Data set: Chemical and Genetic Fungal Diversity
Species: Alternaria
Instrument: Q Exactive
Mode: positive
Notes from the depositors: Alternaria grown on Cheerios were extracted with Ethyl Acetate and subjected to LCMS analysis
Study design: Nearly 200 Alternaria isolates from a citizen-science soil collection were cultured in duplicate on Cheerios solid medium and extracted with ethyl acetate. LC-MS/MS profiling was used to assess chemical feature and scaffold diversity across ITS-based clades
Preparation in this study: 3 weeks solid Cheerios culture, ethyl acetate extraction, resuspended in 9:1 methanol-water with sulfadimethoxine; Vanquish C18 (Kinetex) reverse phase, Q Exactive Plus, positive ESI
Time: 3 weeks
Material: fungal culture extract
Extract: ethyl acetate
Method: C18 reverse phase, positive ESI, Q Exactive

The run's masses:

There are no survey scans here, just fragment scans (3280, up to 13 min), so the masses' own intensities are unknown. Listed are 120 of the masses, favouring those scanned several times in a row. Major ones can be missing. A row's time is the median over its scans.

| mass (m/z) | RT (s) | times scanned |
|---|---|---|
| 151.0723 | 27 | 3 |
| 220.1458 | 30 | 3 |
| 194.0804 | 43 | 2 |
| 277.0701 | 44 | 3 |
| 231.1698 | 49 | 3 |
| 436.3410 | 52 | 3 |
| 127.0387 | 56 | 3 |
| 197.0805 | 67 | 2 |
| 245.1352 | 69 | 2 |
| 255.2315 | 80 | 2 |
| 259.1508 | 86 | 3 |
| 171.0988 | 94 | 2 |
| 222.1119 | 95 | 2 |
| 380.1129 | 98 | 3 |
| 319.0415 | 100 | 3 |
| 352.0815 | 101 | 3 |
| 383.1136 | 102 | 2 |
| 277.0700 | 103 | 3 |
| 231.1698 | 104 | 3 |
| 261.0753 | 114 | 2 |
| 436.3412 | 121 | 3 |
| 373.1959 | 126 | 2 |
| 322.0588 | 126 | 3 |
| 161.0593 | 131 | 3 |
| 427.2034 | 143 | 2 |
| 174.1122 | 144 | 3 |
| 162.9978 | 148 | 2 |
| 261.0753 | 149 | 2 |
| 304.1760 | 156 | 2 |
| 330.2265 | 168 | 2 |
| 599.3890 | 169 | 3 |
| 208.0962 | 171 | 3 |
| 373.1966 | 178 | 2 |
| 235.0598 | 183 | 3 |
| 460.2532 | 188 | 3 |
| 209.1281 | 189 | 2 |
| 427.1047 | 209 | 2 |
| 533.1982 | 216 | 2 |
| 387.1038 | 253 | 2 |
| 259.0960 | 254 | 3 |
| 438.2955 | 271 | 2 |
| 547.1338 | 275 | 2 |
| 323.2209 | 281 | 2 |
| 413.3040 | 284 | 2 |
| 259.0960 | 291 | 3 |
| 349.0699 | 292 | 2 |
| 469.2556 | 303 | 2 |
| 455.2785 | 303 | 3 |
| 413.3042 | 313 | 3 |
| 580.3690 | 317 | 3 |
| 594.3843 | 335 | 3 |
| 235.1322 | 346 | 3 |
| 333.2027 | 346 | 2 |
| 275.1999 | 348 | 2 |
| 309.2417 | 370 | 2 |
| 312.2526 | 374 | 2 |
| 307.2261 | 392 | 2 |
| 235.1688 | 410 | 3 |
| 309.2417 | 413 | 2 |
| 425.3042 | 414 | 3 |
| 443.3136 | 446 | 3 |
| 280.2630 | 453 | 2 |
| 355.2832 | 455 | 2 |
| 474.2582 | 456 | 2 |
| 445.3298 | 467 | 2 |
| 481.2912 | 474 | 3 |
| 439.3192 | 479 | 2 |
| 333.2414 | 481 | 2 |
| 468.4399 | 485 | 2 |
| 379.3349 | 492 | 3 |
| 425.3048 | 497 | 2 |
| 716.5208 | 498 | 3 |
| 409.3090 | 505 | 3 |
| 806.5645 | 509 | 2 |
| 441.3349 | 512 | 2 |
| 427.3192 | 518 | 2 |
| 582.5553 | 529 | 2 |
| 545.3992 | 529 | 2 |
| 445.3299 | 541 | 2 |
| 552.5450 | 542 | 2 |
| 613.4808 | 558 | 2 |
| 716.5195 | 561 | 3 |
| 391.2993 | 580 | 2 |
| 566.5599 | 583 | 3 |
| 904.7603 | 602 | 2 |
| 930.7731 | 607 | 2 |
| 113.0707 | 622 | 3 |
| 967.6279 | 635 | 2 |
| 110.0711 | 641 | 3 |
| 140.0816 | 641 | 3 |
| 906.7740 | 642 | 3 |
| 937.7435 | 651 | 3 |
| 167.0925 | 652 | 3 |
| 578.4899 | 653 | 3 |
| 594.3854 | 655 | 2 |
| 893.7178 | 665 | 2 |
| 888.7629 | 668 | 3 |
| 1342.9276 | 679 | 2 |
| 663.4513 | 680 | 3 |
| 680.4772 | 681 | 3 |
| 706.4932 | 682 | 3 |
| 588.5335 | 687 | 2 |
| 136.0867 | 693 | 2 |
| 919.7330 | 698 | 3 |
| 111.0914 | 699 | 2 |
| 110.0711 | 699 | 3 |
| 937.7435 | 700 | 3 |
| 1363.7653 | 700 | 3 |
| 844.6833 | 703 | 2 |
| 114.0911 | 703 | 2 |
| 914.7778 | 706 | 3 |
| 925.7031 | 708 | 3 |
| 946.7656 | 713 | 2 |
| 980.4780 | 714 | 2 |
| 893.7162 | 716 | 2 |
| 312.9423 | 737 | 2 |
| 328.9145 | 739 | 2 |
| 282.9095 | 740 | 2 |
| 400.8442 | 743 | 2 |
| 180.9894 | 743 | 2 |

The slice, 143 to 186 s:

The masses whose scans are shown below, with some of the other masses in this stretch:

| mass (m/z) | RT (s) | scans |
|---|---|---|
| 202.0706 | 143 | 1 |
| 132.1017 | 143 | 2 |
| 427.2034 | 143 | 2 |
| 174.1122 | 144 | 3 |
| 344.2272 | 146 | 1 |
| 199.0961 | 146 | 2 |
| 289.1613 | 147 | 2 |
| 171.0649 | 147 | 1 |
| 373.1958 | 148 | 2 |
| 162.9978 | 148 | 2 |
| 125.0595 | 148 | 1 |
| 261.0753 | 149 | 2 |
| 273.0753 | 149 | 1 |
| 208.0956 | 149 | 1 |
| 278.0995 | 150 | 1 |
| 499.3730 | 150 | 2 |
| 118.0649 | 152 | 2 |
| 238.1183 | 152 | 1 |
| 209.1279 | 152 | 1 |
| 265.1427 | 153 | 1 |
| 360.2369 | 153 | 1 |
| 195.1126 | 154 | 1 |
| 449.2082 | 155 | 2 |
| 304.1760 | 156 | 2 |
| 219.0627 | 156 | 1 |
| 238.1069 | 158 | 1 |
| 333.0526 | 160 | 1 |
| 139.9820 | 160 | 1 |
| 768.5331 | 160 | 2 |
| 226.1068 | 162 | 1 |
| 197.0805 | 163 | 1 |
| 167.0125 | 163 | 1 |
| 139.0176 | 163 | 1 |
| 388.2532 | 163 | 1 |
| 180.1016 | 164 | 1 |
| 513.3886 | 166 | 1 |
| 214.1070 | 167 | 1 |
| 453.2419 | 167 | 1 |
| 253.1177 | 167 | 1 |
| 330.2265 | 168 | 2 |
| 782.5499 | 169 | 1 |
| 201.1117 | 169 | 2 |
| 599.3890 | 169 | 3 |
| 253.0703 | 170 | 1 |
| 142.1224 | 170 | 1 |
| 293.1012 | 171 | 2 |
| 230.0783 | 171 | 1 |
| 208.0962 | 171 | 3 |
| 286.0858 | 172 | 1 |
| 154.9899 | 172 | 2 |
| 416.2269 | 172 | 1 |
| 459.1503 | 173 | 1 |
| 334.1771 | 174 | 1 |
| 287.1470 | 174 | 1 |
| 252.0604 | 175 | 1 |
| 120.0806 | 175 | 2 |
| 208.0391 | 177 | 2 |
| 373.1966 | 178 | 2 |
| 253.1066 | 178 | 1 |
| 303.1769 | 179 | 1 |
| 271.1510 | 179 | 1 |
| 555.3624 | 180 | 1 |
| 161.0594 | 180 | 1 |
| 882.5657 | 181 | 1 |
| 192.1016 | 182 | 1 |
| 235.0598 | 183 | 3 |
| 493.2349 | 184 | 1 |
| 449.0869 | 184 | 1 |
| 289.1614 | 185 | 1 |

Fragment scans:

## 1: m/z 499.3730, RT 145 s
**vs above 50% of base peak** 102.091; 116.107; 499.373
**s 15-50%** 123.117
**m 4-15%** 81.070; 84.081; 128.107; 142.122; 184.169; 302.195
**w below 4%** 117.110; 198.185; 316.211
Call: C27H51N2O6+; most likely C27H50N2O6 as [M+H]+. No structure assigned.
Peak formulas, by exact mass: 499.373: C27H51N2O6+ (precursor) | 302.195: C15H28NO5+ | 184.169: C11H22NO+ | 142.122: C8H16NO+ | 128.107: C7H14NO+ | 123.117: C9H15+ | 116.107: C6H14NO+ | 102.091: C5H12NO+ | 84.081: C5H10N+ | 81.070: C6H9+

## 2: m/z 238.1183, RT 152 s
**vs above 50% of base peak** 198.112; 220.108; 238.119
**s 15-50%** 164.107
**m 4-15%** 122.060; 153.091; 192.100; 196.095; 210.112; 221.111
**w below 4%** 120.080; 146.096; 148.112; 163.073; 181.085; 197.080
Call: Tentative composition C11H16N3O3+.
Peak formulas, by exact mass: 238.119: C11H16N3O3+ (precursor) | 220.108: C11H14N3O2+ (H2O lost) | 198.112: C10H16NO3+ (CN2 lost) | 164.107: C10H14NO+ (CH2N2O2 lost) | 153.091: C9H13O2+ (C2H3N3O lost) | 122.060: C7H8NO+

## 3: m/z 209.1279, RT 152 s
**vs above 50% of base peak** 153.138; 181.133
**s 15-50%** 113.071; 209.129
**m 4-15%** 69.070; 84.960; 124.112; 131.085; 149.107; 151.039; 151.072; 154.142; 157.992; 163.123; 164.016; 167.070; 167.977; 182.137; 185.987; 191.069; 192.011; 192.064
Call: Composition C11H17N2O2+; not identified further.
Peak formulas, by exact mass: 209.129: C11H17N2O2+ (precursor) | 181.133: C10H17N2O+ (CO lost) | 163.123: C10H15N2+ (CH2O2 lost) | 153.138: C9H17N2+ (C2O2 lost) | 149.107: C9H13N2+ (C2H4O2 lost) | 131.085: C10H11+ (CH6N2O2 lost) | 124.112: C8H14N+ (C3H3NO2 lost) | 113.071: C5H9N2O+ (C6H8O lost) | 69.070: C5H9+

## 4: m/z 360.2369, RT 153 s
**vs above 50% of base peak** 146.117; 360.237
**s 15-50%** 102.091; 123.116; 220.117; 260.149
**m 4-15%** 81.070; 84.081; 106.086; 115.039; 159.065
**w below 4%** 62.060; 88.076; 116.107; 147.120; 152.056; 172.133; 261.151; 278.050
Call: C18H34NO6+; most likely C18H33NO6 as [M+H]+. No structure assigned.
Ranked candidates for C18H33NO6 [M+H]+: COC(=O)CCC(=O)OCCOCCN1C(C)(C)CC(O)CC1(C)C (in silico) (13%) | COC(=O)CCC(=O)OC1CC(C)(C)N(OCC(C)(C)O)C(C)(C)C1 (7%) | something else (80%)
Peak formulas, by exact mass: 360.237: C18H34NO6+ (precursor) | 260.149: C12H22NO5+ | 220.117: C9H18NO5+ | 172.133: C9H18NO2+ | 159.065: C7H11O4+ | 146.117: C7H16NO2+ | 123.116: C9H15+ | 115.039: C5H7O3+ | 106.086: C4H12NO2+ | 102.091: C5H12NO+ | 84.081: C5H10N+ | 81.070: C6H9+

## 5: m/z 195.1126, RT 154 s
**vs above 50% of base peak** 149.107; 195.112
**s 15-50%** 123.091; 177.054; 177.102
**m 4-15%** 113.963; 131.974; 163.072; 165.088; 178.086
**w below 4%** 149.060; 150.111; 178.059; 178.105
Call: Composition C10H15N2O2+; not identified further.
Ranked candidates for C10H14N2O2 [M+H]+: 3-ethyl-4-(1H-imidazol-5-ylmethyl)oxolan-2-one, CCC1C(=O)OCC1Cc1cnc[nH]1 (11%) | Laccarin, CC(O)=C1C(O)=NC2C1=NCCC2C (7%) | 3-(4,5,6,7-tetrahydro-1H-benzimidazol-2-yl)propanoic acid, O=C(O)CCc1nc2c([nH]1)CCCC2 (4%) | something else (78%)
Peak formulas, by exact mass: 195.112: C10H15N2O2+ (precursor) | 178.086: C10H12NO2+ (NH3 lost) | 177.102: C10H13N2O+ (H2O lost) | 149.107: C9H13N2+ (CH2O2 lost) | 149.060: C9H9O2+ (CH6N2 lost) | 123.091: C7H11N2+ (C3H4O2 lost)

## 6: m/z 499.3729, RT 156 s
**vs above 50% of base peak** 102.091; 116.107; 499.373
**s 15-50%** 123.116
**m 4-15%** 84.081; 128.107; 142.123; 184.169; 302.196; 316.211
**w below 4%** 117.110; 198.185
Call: C27H51N2O6+; most likely C27H50N2O6 as [M+H]+. No structure assigned.
Peak formulas, by exact mass: 499.373: C27H51N2O6+ (precursor) | 316.211: C16H30NO5+ | 302.196: C15H28NO5+ | 184.169: C11H22NO+ | 142.123: C8H16NO+ | 128.107: C7H14NO+ | 123.116: C9H15+ | 116.107: C6H14NO+ | 102.091: C5H12NO+ | 84.081: C5H10N+

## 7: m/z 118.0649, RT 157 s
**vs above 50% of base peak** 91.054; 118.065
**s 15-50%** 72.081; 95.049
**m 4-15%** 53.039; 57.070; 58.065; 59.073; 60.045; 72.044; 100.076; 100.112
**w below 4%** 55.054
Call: Composition C8H8N+; not identified further.
Peak formulas, by exact mass: 118.065: C8H8N+ (precursor) | 91.054: C7H7+ (HCN lost) | 53.039: C4H5+ (C4H3N lost)

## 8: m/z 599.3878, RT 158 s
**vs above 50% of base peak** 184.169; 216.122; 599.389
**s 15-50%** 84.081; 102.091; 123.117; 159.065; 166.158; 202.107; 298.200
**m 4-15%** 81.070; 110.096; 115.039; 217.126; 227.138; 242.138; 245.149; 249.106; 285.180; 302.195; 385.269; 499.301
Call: Tentative composition C31H55N2O9+.
Peak formulas, by exact mass: 599.389: C31H55N2O9+ (precursor) | 499.301: C25H43N2O8+ | 385.269: C20H37N2O5+ | 302.195: C15H28NO5+ | 298.200: C16H28NO4+ | 285.180: C14H25N2O4+ | 245.149: C11H21N2O4+ | 242.138: C12H20NO4+ | 227.138: C11H19N2O3+ | 216.122: C10H18NO4+ | 202.107: C9H16NO4+ | 184.169: C11H22NO+ | 166.158: C11H20N+ | 159.065: C7H11O4+ | 123.117: C9H15+ | 115.039: C5H7O3+ | 110.096: C7H12N+ | 102.091: C5H12NO+ | 84.081: C5H10N+ | 81.070: C6H9+

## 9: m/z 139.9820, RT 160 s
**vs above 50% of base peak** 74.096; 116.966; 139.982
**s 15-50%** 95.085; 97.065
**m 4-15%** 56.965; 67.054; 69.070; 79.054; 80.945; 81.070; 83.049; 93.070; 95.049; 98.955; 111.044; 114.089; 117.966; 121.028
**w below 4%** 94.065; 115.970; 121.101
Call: Unknown.

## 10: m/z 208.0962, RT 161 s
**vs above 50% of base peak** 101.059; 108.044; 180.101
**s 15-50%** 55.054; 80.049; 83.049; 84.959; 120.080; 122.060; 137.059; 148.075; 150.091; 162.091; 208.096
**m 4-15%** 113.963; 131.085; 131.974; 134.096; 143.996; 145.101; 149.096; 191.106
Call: Composition C11H14NO3+; not identified further.
Peak formulas, by exact mass: 208.096: C11H14NO3+ (precursor) | 180.101: C10H14NO2+ (CO lost) | 162.091: C10H12NO+ (CH2O2 lost) | 150.091: C9H12NO+ (C2H2O2 lost) | 149.096: C10H13O+ (CHNO2 lost) | 148.075: C9H10NO+ (C2H4O2 lost) | 137.059: C8H9O2+ (C3H5NO lost) | 134.096: C9H12N+ (C2H2O3 lost) | 131.085: C10H11+ (CH3NO3 lost) | 122.060: C7H8NO+ (C4H6O2 lost) | 120.080: C8H10N+ (C3H4O3 lost) | 108.044: C6H6NO+ | 101.059: C5H9O2+ | 83.049: C5H7O+ | 80.049: C5H6N+ | 55.054: C4H7+

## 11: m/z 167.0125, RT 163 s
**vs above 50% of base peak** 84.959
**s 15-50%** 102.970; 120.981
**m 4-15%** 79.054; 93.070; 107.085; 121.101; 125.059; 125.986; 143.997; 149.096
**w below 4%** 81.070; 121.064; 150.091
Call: Reads as inorganic or metal-containing ion.

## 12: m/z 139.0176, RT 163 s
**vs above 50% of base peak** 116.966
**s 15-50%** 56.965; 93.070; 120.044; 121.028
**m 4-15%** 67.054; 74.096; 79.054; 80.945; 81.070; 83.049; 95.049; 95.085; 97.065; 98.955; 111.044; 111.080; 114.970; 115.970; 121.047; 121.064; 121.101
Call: Unknown.

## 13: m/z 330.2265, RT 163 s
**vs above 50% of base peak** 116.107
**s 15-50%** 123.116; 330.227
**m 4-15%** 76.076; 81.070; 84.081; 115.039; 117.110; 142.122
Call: C17H32NO5+; most likely C17H31NO5 as [M+H]+. No structure assigned. Likely class: Fatty Acyls.
Ranked candidates for C17H31NO5 [M+H]+: COCCN1C(C)(C)CC(OC(=O)CCCC(=O)O)CC1(C)C (in silico) (9%) | COCCN1C(C)(C)CC(OC(=O)CCC(=O)OC)CC1(C)C (in silico) (6%) | something else (85%)
Peak formulas, by exact mass: 330.227: C17H32NO5+ (precursor) | 142.122: C8H16NO+ | 123.116: C9H15+ | 116.107: C6H14NO+ | 115.039: C5H7O3+ | 84.081: C5H10N+ | 81.070: C6H9+ | 76.076: C3H10NO+

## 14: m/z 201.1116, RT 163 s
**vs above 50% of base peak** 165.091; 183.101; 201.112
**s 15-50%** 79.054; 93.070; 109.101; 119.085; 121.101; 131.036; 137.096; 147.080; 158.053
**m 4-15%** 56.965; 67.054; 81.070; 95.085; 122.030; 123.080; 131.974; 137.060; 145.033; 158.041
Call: Composition C10H17O4+; not identified further.
Peak formulas, by exact mass: 201.112: C10H17O4+ (precursor) | 183.101: C10H15O3+ (H2O lost) | 165.091: C10H13O2+ (2 H2O lost) | 147.080: C10H11O+ (3 H2O lost) | 137.096: C9H13O+ (CH2O2 + H2O lost) | 137.060: C8H9O2+ | 123.080: C8H11O+ (C2H6O3 lost) | 119.085: C9H11+ | 109.101: C8H13+ (C2H4O4 lost) | 95.085: C7H11+ | 93.070: C7H9+ | 81.070: C6H9+ | 79.054: C6H7+ | 67.054: C5H7+

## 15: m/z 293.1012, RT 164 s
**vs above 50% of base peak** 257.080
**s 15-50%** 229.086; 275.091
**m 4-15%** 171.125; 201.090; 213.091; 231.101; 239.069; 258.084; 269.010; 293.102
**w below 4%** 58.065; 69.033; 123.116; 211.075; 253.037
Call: [M+H]+ of C15H16O6. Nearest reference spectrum Altenuene, COc1cc(O)c2c(c1)C1=CC(O)C(O)CC1(C)OC2=O; the fit is partial, so an isomer is as likely.
Peak formulas, by exact mass: 293.102: C15H17O6+ (precursor) | 275.091: C15H15O5+ (H2O lost) | 257.080: C15H13O4+ (2 H2O lost) | 239.069: C15H11O3+ (3 H2O lost) | 231.101: C14H15O3+ (CH2O3 lost) | 229.086: C14H13O3+ (CH2O2 + H2O lost) | 213.091: C14H13O2+ (CH4O4 lost) | 69.033: C4H5O+

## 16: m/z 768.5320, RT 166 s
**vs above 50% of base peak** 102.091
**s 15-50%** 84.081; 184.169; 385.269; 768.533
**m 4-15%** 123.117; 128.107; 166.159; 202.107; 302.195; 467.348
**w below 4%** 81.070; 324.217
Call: Small ions: 166.159 C11H20N+, 128.107 C7H14NO+, 123.117 C9H15+, 102.091 C5H12NO+, 84.081 C5H10N+.

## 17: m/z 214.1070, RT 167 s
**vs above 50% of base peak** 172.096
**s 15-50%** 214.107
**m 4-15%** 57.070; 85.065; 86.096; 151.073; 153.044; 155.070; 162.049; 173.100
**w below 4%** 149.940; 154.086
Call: Composition C10H16NO4+; not identified further.
Peak formulas, by exact mass: 214.107: C10H16NO4+ (precursor) | 172.096: C8H14NO3+ (C2H2O lost) | 155.070: C8H11O3+ (C2H5NO lost) | 86.096: C5H12N+ | 85.065: C5H9O+ | 57.070: C4H9+

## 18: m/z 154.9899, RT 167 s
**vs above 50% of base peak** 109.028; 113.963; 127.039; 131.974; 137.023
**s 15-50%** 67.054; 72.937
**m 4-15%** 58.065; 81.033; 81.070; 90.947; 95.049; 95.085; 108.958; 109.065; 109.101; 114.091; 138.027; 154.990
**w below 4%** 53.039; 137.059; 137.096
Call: Likely iron adduct ion: FeC4H7N2O+.

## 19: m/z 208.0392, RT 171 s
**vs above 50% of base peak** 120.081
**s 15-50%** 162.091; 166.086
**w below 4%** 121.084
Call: Likely calcium adduct ion: CaC7H10N3O2+. A better scan would help confirm this.

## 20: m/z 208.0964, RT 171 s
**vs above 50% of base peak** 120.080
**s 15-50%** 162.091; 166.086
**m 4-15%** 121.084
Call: C11H13NO3, seen as [M+H]+. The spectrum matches N-acetylphenylalanine, CC(=O)NC(Cc1ccccc1)C(=O)O (MSI level 2).
Peak formulas, by exact mass: 166.086: C9H12NO2+ (C2H2O lost) | 162.091: C10H12NO+ (CH2O2 lost) | 120.080: C8H10N+ phenylalanine immonium

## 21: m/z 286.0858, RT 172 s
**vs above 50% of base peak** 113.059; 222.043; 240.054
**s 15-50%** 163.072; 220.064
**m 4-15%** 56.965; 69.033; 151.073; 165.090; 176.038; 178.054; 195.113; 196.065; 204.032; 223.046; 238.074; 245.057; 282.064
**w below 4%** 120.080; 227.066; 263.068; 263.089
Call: Small ions: 113.059 C6H9O2+, 69.033 C4H5O+.

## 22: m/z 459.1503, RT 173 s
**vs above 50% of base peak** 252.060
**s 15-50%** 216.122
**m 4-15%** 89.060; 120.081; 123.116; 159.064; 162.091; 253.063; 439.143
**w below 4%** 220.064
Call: Small ions: 123.116 C9H15+, 120.081 C8H10N+.

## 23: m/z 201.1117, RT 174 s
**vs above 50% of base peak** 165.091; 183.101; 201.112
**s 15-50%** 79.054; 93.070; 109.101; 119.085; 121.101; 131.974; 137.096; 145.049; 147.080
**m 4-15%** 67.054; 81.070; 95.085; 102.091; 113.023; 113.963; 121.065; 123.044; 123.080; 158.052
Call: Composition C10H17O4+; not identified further.
Peak formulas, by exact mass: 201.112: C10H17O4+ (precursor) | 183.101: C10H15O3+ (H2O lost) | 165.091: C10H13O2+ (2 H2O lost) | 147.080: C10H11O+ (3 H2O lost) | 145.049: C6H9O4+ (C4H8 lost) | 137.096: C9H13O+ (CH2O2 + H2O lost) | 123.080: C8H11O+ (C2H6O3 lost) | 123.044: C7H7O2+ | 121.065: C8H9O+ | 119.085: C9H11+ | 113.023: C5H5O3+ (C5H12O lost) | 109.101: C8H13+ (C2H4O4 lost) | 95.085: C7H11+ | 93.070: C7H9+ | 81.070: C6H9+ | 79.054: C6H7+ | 67.054: C5H7+

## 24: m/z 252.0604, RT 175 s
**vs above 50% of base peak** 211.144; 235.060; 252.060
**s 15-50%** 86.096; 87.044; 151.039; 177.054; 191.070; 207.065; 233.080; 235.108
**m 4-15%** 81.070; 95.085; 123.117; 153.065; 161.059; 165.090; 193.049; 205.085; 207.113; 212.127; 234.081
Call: Elutes with scan 20, and the two masses fit one molecule, C11H13NO3, as [M+H]+ there and [M+2Na-H]+ here. Going by this scan only: Small ions: 153.065 C7H9N2O2+, 87.044 C4H7O2+.

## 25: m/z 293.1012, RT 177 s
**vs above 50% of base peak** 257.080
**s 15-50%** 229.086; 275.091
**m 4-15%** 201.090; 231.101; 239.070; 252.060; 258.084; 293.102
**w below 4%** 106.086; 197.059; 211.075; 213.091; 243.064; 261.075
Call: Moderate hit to Altenuene, C1(O)C=C2c3cc(OC)cc(O)c3C(=O)OC2(C)CC1O; C15H16O6 as [M+H]+. The formula is firmer than the structure.
Peak formulas, by exact mass: 293.102: C15H17O6+ (precursor) | 275.091: C15H15O5+ (H2O lost) | 257.080: C15H13O4+ (2 H2O lost) | 239.070: C15H11O3+ (3 H2O lost) | 231.101: C14H15O3+ (CH2O3 lost) | 229.086: C14H13O3+ (CH2O2 + H2O lost) | 213.091: C14H13O2+ (CH4O4 lost)

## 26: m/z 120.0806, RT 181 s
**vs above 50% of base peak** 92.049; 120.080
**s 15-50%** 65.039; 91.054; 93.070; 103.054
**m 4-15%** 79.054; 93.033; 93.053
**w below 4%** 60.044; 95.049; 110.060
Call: Composition C8H10N+; not identified further.
Peak formulas, by exact mass: 120.080: C8H10N+ (precursor) | 103.054: C8H7+ (NH3 lost) | 93.070: C7H9+ (HCN lost) | 92.049: C6H6N+ (C2H4 lost) | 91.054: C7H7+ (CH3N lost) | 79.054: C6H7+ (C2H3N lost) | 65.039: C5H5+ (C3H5N lost)

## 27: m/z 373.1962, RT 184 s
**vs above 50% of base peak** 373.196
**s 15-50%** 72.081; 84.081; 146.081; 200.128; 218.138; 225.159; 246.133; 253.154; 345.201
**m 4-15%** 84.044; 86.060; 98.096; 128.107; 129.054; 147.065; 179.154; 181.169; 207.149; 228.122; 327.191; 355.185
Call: C17H29N2O7+; most likely C17H28N2O7 as [M+H]+. No structure assigned.
Peak formulas, by exact mass: 373.196: C17H29N2O7+ (precursor) | 355.185: C17H27N2O6+ (H2O lost) | 345.201: C16H29N2O6+ (CO lost) | 327.191: C16H27N2O5+ (CH2O2 lost) | 253.154: C13H21N2O3+ | 246.133: C11H20NO5+ | 228.122: C11H18NO4+ | 225.159: C12H21N2O2+ | 218.138: C10H20NO4+ | 207.149: C12H19N2O+ | 200.128: C10H18NO3+ | 181.169: C11H21N2+ | 179.154: C11H19N2+ | 147.065: C6H11O4+ | 146.081: C6H12NO3+ | 129.054: C6H9O3+ | 128.107: C7H14NO+ | 98.096: C6H12N+ | 86.060: C4H8NO+ | 84.081: C5H10N+ | 84.044: C4H6NO+ | 72.081: C4H10N+

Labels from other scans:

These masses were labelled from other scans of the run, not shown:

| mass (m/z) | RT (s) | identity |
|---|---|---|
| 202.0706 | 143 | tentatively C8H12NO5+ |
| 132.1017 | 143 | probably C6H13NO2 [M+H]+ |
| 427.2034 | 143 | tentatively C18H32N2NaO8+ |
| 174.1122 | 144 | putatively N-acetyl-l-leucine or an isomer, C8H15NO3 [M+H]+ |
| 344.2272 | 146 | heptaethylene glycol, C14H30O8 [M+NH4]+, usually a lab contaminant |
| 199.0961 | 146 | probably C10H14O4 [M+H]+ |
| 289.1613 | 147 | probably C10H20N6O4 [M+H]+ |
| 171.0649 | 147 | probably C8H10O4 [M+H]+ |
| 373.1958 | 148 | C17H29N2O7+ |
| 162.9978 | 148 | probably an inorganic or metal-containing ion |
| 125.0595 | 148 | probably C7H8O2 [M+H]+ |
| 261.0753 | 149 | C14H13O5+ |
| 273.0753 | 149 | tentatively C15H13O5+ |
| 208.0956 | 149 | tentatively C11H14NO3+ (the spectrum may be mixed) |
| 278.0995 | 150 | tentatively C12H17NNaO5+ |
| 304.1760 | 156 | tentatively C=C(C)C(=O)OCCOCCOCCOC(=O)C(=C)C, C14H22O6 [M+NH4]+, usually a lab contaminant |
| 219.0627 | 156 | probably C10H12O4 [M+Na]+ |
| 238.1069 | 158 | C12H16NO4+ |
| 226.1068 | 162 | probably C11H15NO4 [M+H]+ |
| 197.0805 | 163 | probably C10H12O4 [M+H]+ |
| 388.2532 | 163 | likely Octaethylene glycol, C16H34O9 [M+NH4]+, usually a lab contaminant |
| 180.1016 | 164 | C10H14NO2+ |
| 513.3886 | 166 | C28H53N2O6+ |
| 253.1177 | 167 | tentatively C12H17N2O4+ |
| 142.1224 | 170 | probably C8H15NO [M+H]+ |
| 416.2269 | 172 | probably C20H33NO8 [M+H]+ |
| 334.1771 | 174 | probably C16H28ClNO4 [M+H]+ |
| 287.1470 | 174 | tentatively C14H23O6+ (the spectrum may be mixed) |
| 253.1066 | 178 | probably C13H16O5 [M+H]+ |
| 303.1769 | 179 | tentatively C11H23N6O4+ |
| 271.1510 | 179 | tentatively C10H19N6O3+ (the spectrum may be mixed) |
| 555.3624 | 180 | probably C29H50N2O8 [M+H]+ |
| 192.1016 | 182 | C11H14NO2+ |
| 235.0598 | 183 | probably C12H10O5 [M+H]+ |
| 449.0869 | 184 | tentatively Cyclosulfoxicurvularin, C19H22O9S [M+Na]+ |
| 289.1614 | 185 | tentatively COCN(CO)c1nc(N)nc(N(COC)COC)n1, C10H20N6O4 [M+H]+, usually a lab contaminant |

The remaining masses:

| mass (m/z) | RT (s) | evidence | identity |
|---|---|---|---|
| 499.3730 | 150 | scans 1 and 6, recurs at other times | probably C27H50N2O6 [M+H]+ (perhaps background, or a peak's tail) |
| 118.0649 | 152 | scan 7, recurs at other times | C8H8N+ (perhaps background, or a peak's tail) |
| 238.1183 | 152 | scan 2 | tentatively C11H16N3O3+ |
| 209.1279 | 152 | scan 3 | C11H17N2O2+ |
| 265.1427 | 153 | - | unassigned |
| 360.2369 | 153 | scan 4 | probably C18H33NO6 [M+H]+ |
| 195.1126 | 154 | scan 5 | C10H15N2O2+ |
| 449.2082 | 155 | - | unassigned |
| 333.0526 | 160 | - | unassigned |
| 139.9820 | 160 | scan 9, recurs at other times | unassigned (perhaps background, or a peak's tail) |
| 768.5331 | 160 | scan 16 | unassigned |
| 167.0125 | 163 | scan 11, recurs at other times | probably an inorganic or metal-containing ion (perhaps background, or a peak's tail) |
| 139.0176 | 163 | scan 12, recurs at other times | unassigned (perhaps background, or a peak's tail) |
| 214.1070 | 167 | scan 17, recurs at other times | C10H16NO4+ (perhaps background, or a peak's tail) |
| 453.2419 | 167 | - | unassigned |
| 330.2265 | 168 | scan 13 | probably C17H31NO5 [M+H]+ |
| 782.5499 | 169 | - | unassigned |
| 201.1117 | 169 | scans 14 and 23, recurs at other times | C10H17O4+ (perhaps background, or a peak's tail) |
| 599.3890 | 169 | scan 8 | tentatively C31H55N2O9+ |
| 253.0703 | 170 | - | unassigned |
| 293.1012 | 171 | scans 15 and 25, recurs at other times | tentatively Altenuene or an isomer, C15H16O6 [M+H]+ (perhaps background, or a peak's tail) |
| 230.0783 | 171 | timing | probably [M+Na]+ of the molecule that gives 208.0962 (putatively N-acetylphenylalanine) |
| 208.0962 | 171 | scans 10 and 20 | putatively N-acetylphenylalanine, C11H13NO3 [M+H]+ |
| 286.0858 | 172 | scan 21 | unassigned |
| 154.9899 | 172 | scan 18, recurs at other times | probably an iron adduct ion (perhaps background, or a peak's tail) |
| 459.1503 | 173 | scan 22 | unassigned |
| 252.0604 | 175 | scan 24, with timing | probably [M+2Na-H]+ of the molecule that gives 208.0962 (putatively N-acetylphenylalanine) |
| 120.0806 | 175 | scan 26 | C8H10N+ |
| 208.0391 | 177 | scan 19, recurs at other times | probably a calcium adduct ion (perhaps background, or a peak's tail) |
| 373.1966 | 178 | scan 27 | probably C17H28N2O7 [M+H]+ |
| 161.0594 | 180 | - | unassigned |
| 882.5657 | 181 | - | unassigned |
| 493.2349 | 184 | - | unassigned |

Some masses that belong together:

- At 171 s, 3 masses probably come from one molecule, putatively N-acetylphenylalanine (C11H13NO3): 208.0962 [M+H]+, 230.0783 [M+Na]+ and 252.0604 [M+2Na-H]+.